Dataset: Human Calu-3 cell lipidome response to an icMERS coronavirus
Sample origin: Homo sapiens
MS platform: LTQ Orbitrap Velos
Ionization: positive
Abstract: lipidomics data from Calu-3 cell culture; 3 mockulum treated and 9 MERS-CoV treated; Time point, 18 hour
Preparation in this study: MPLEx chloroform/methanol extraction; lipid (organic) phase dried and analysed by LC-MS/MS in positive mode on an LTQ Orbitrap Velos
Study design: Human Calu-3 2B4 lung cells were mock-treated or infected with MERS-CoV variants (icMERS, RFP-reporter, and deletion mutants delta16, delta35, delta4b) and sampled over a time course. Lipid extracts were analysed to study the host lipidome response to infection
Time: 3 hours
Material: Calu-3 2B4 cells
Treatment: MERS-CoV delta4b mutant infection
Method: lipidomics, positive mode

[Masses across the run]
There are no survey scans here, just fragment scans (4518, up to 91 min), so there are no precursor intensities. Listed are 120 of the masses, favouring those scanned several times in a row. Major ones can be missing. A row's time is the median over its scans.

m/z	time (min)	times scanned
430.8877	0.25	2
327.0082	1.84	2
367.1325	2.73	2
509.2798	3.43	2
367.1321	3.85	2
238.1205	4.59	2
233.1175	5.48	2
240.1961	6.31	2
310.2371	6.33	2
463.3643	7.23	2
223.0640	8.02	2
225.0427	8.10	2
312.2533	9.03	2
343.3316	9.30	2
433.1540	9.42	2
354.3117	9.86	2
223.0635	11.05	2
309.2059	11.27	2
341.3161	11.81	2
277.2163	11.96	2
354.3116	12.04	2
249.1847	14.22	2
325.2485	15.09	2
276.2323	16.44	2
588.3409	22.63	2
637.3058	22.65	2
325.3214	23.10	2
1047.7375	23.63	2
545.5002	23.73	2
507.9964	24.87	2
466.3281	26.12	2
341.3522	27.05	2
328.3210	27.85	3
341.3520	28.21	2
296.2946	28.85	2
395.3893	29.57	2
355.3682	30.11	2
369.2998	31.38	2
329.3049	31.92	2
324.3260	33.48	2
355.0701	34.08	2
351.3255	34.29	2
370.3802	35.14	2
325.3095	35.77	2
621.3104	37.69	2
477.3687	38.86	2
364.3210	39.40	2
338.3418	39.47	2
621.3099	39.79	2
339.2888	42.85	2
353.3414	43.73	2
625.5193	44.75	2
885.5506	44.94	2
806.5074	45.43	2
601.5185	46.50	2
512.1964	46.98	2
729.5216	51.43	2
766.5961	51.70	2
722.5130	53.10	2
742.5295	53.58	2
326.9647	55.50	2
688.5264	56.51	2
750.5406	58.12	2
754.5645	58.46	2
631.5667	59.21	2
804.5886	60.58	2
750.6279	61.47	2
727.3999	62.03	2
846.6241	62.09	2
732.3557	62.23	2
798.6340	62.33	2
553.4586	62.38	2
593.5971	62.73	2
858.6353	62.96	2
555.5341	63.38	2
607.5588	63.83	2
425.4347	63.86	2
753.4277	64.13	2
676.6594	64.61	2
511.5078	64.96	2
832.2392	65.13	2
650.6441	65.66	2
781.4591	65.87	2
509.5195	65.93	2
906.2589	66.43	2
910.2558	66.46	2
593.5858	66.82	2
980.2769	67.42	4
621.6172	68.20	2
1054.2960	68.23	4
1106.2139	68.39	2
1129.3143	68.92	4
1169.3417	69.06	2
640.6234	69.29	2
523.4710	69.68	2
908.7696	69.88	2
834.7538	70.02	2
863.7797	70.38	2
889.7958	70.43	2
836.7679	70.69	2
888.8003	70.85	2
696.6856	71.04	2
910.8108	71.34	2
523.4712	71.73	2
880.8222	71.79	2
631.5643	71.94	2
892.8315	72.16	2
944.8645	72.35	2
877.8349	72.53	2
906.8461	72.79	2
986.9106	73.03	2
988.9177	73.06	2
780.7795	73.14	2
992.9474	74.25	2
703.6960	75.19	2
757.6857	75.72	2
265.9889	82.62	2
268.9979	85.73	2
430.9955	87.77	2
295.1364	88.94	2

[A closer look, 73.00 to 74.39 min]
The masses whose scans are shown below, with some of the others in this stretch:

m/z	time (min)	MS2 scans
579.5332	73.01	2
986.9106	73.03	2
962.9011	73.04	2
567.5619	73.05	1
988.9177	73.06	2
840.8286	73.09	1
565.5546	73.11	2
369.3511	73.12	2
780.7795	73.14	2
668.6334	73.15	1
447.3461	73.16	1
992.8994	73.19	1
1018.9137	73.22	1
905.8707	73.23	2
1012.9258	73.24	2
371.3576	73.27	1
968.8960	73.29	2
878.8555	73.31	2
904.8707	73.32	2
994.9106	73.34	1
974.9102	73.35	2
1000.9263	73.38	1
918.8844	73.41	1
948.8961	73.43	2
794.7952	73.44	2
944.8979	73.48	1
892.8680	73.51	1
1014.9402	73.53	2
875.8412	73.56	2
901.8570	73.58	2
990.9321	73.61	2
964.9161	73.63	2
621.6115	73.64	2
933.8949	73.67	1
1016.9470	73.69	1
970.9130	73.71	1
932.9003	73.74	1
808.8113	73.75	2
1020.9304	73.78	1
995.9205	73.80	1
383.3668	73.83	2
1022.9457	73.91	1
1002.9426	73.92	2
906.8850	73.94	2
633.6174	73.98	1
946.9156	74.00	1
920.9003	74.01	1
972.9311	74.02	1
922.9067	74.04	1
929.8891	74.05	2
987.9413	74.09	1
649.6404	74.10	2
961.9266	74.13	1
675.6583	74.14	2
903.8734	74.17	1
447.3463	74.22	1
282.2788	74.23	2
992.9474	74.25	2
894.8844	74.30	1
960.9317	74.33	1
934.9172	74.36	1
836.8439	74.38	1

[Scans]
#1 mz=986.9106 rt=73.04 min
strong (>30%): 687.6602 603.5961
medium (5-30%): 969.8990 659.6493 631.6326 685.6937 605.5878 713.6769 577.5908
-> The ion is C63H120NO6+. A better scan would help confirm this.

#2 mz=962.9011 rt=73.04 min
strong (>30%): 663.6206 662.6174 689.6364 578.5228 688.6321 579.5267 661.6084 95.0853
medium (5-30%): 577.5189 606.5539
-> Best ion formula, uncertain: C61H118NO6+. The selected precursor is its M+2 isotope peak.

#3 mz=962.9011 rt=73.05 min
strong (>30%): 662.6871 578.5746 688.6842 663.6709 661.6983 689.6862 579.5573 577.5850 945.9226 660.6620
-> Best ion formula, uncertain: C61H118NO6+. The selected precursor is its M+2 isotope peak.

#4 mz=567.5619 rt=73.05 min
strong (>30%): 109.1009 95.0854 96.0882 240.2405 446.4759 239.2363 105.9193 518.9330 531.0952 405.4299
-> Best ion formula, uncertain: C39H71N2+. A better scan would help confirm this.

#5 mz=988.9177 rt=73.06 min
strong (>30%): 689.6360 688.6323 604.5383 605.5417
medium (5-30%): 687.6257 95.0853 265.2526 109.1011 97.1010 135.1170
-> Best ion formula, uncertain: C63H120NO6+. The selected precursor is its M+2 isotope peak.

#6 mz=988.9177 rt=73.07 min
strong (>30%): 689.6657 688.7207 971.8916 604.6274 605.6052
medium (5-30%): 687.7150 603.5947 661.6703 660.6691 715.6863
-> Best ion formula, uncertain: C63H120NO6+. The selected precursor is its M+2 isotope peak.

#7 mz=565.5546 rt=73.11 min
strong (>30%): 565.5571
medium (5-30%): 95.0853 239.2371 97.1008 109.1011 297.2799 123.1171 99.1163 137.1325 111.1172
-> Tentative formulas, best first: C37H73O3+ 0.80. The first would be C37H72O3 as [M+H]+. Under C37H73O3+: fragments: 297.2799 C19H37O2+, 239.2371 C16H31O+, 137.1325 C10H17+, 123.1171 C9H15+, 111.1172 C8H15+, 109.1011 C8H13+, 99.1163 C7H15+, 97.1008 C7H13+, 95.0853 C7H11+.

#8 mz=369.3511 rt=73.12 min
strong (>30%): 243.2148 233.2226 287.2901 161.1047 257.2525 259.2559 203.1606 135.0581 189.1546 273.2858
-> The ion is C27H45+. A better scan would help confirm this. Some main peaks are unassigned, so the spectrum may be mixed.

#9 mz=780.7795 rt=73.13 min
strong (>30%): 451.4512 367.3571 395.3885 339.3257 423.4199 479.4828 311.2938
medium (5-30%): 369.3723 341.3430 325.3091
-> Best ion formula, uncertain: C50H102NO4+.
Annotated peaks:
m/z 311.2938 C20H39O2+
m/z 325.3091 C21H41O2+
m/z 339.3257 C22H43O2+
m/z 367.3571 C24H47O2+
m/z 369.3723 C24H49O2+
m/z 395.3885 C26H51O2+
m/z 423.4199 C28H55O2+
m/z 451.4512 C30H59O2+
m/z 479.4828 C32H63O2+

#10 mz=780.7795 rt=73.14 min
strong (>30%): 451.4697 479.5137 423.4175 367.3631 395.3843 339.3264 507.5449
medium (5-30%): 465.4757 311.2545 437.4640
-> Best ion formula, uncertain: C50H102NO4+. A better scan would help confirm this.

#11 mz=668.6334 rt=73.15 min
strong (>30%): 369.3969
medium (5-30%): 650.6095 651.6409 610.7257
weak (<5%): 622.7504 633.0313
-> Best ion formula, uncertain: C45H82NO2+. Confidence 0.72.

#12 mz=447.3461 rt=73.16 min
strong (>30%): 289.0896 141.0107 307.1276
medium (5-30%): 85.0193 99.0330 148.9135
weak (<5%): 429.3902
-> Best ion formula, uncertain: C28H47O4+. A better scan would help confirm this. Some main peaks are unassigned, so the spectrum may be mixed.

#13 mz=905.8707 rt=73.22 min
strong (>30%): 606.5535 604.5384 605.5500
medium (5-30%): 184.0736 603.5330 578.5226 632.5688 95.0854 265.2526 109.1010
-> Best ion formula, uncertain: C58H114NO5+. The selected precursor is its M+1 isotope peak.

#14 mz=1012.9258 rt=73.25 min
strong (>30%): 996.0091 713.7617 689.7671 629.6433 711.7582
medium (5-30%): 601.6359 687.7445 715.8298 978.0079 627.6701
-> Best ion formula, uncertain: C65H122NO6+.

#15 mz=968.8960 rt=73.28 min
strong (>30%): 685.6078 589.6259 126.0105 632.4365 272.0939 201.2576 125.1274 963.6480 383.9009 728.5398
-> Best ion formula, uncertain: C63H118NO5+. A better scan would help confirm this.

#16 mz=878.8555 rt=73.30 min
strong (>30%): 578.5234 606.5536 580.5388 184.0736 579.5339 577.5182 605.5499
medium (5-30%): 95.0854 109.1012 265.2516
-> Fragments with one fitting formula: 109.1012 C8H13+, 95.0854 C7H11+.

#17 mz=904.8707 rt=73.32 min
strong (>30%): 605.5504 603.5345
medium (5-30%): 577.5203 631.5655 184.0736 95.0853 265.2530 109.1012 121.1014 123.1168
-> Best ion formula, uncertain: C58H114NO5+.
Annotated peaks:
m/z 95.0853 C7H11+
m/z 109.1012 C8H13+
m/z 121.1014 C9H13+
m/z 123.1168 C9H15+
m/z 265.2530 C18H33O+
m/z 577.5203 C37H69O4+
m/z 605.5504 C39H73O4+

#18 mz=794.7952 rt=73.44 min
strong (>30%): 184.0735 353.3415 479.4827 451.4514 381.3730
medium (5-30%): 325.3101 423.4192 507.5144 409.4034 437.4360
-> No annotation.

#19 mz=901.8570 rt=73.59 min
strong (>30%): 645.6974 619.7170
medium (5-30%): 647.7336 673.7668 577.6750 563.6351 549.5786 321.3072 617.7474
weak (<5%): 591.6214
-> The ion is C59H113O5+. A better scan would help confirm this.

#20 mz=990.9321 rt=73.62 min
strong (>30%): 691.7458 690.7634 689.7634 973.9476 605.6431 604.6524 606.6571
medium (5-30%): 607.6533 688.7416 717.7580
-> Best ion formula, uncertain: C63H122NO6+. The selected precursor is its M+2 isotope peak.

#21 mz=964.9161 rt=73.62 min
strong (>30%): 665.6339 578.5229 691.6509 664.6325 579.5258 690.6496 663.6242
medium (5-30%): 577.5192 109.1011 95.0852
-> Best ion formula, uncertain: C61H120NO6+. The selected precursor is its M+2 isotope peak.

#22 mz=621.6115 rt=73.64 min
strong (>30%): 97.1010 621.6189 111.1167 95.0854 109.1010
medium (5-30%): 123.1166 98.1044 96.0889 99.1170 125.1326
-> Fragments with one fitting formula: 125.1326 C9H17+, 123.1166 C9H15+, 111.1167 C8H15+, 109.1010 C8H13+, 99.1170 C7H15+, 97.1010 C7H13+, 95.0854 C7H11+.

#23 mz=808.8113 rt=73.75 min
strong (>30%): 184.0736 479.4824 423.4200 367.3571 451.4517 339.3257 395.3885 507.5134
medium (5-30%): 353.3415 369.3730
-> No confident match or formula.

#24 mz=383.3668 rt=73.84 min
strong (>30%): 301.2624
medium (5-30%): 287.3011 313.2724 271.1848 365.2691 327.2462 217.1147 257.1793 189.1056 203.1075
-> The ion is C28H47+. A better scan would help confirm this. Some main peaks are unassigned, so the spectrum may be mixed.

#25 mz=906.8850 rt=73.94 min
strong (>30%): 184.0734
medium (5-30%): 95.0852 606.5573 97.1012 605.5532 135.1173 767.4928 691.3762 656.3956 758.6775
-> Fragments with one fitting formula: 135.1173 C10H15+, 97.1012 C7H13+, 95.0852 C7H11+.

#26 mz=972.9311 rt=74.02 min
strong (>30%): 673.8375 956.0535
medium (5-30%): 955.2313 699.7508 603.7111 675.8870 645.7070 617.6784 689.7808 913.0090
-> Best ion formula, uncertain: C63H122NO5+.

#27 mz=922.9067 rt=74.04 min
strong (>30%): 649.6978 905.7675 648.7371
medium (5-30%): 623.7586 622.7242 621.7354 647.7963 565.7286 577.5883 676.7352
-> Best ion formula, uncertain: C59H118NO5+. The selected precursor is its M+2 isotope peak.

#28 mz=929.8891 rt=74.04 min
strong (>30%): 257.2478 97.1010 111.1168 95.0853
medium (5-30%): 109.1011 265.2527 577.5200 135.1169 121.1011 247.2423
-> Ion C61H117O5+, likely [M+H]+ of C61H116O5; structure open. Confidence 0.81.
Annotated peaks:
m/z 95.0853 C7H11+
m/z 97.1010 C7H13+
m/z 109.1011 C8H13+
m/z 111.1168 C8H15+
m/z 121.1011 C9H13+
m/z 135.1169 C10H15+
m/z 247.2423 C18H31+
m/z 257.2478 C16H33O2+
m/z 265.2527 C18H33O+
m/z 577.5200 C37H69O4+

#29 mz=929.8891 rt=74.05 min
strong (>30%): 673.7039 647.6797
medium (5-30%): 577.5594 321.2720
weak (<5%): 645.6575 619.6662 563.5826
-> Best ion formula, uncertain: C61H117O5+. A better scan would help confirm this.

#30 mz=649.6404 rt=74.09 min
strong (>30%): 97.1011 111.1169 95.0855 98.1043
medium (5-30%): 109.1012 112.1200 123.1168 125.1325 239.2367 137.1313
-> Fragments with one fitting formula: 125.1325 C9H17+, 123.1168 C9H15+, 111.1169 C8H15+, 109.1012 C8H13+, 97.1011 C7H13+, 95.0855 C7H11+.

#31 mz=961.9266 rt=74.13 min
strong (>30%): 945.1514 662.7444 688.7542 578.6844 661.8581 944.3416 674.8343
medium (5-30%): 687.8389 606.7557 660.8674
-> Best ion formula, uncertain: C61H121N2O5+. This ion alone may not settle the call.

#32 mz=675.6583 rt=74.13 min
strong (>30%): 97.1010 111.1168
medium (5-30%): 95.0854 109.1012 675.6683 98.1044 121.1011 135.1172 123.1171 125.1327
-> Fragments with one fitting formula: 135.1172 C10H15+, 125.1327 C9H17+, 123.1171 C9H15+, 121.1011 C9H13+, 111.1168 C8H15+, 109.1012 C8H13+, 97.1010 C7H13+, 95.0854 C7H11+.

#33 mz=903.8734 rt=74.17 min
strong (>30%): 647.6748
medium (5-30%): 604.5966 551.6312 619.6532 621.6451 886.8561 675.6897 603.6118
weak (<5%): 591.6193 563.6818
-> Best ion formula, uncertain: C59H115O5+. This ion alone may not settle the call.

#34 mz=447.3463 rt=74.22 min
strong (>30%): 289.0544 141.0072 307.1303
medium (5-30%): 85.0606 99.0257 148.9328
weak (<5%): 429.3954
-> Best ion formula, uncertain: C28H47O4+. A better scan would help confirm this. Some main peaks are unassigned, so the spectrum may be mixed.

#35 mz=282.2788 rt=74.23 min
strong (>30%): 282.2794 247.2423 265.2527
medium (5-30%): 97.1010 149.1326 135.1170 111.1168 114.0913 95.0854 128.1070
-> Tentatively the lipid FA 18:1 amide (C18H35NO, [M+H]+). Confidence 0.61.
Annotated peaks:
m/z 95.0854 C7H11+
m/z 97.1010 C7H13+
m/z 111.1168 C8H15+
m/z 114.0913 C6H12NO+
m/z 128.1070 C7H14NO+
m/z 135.1170 C10H15+
m/z 149.1326 C11H17+
m/z 247.2423 C18H31+ (loss of H2O + NH3)
m/z 265.2527 C18H33O+ (loss of NH3)
m/z 282.2794 C18H36NO+ precursor

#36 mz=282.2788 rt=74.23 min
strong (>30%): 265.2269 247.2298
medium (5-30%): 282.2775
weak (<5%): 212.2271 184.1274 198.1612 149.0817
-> Best ion formula, uncertain: C18H36NO+. Some main peaks are unassigned, so the spectrum may be mixed.

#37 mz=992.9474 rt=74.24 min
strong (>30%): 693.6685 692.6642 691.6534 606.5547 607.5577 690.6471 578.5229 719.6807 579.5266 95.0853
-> Best ion formula, uncertain: C63H124NO6+. The selected precursor is its M+2 isotope peak.

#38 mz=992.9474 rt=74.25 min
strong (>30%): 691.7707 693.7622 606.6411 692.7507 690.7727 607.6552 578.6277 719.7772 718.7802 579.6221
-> Best ion formula, uncertain: C63H124NO6+. The selected precursor is its M+2 isotope peak.

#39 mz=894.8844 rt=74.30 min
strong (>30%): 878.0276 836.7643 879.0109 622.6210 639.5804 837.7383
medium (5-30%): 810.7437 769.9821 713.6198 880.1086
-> Best ion formula, uncertain: C57H116NO5+. A better scan would help confirm this. Some main peaks are unassigned, so the spectrum may be mixed.

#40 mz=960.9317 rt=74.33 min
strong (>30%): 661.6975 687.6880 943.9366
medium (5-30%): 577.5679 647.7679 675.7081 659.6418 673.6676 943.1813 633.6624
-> Best ion formula, uncertain: C62H122NO5+. A better scan would help confirm this.

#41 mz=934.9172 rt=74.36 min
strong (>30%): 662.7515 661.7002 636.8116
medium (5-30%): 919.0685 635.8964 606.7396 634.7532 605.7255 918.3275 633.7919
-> Best ion formula, uncertain: C60H120NO5+. A better scan would help confirm this.

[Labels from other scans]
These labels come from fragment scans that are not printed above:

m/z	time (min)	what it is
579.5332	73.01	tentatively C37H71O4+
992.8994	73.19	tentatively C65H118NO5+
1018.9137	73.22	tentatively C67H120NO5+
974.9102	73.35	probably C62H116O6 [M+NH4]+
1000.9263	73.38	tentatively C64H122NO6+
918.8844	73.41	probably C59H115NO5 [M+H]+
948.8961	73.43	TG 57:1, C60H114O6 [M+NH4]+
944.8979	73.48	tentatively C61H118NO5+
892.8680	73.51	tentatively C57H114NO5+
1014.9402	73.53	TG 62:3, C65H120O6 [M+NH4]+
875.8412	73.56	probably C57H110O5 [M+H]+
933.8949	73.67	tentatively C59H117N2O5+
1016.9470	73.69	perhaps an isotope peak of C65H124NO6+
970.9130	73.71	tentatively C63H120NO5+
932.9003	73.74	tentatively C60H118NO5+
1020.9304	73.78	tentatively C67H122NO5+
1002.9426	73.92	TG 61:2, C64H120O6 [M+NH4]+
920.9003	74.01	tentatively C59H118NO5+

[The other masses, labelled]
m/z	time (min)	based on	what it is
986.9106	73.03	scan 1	probably C63H120NO6+
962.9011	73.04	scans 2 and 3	perhaps an isotope peak of C61H118NO6+
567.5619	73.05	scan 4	tentatively C39H71N2+
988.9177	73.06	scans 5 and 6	perhaps an isotope peak of C63H120NO6+
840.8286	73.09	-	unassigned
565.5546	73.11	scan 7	unassigned
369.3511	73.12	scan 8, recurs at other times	probably C27H45+ (the spectrum may be mixed) (perhaps background, or a peak's tail)
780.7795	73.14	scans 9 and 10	tentatively C50H102NO4+
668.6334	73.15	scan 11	tentatively C45H82NO2+
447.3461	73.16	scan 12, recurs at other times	tentatively C28H47O4+ (the spectrum may be mixed) (perhaps background, or a peak's tail)
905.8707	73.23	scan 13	perhaps an isotope peak of C58H114NO5+
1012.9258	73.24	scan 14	tentatively C65H122NO6+
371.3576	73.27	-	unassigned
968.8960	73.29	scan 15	tentatively C63H118NO5+
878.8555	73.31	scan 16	unassigned
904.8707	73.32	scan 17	tentatively C58H114NO5+
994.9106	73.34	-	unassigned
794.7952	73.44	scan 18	unassigned
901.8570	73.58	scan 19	probably C59H113O5+
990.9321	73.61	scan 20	perhaps an isotope peak of C63H122NO6+
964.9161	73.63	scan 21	perhaps an isotope peak of C61H120NO6+
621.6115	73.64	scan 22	unassigned
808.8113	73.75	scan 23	unassigned
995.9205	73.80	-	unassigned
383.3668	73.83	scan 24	probably C28H47+ (the spectrum may be mixed)
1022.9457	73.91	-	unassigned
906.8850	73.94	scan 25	unassigned
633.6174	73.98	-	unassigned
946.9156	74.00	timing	probably [M+NH4]+ of the molecule that gives 929.8891 (C61H116O5)
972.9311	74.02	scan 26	tentatively C63H122NO5+
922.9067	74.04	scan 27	perhaps an isotope peak of C59H118NO5+
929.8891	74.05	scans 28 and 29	probably C61H116O5 [M+H]+
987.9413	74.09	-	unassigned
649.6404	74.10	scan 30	unassigned
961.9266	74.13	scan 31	tentatively C61H121N2O5+
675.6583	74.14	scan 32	unassigned
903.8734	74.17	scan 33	tentatively C59H115O5+
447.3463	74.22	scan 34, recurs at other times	tentatively C28H47O4+ (the spectrum may be mixed) (perhaps background, or a peak's tail)
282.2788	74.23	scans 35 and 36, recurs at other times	tentatively FA 18:1 amide, C18H35NO [M+H]+, usually a lab contaminant (perhaps background, or a peak's tail)
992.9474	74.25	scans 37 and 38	perhaps an isotope peak of C63H124NO6+
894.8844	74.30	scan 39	tentatively C57H116NO5+ (the spectrum may be mixed)
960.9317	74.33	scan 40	tentatively C62H122NO5+
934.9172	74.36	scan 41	tentatively C60H120NO5+
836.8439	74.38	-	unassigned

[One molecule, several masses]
- At 74.05 min, 2 masses probably come from one molecule, C61H116O5: 929.8891 [M+H]+ and 946.9156 [M+NH4]+.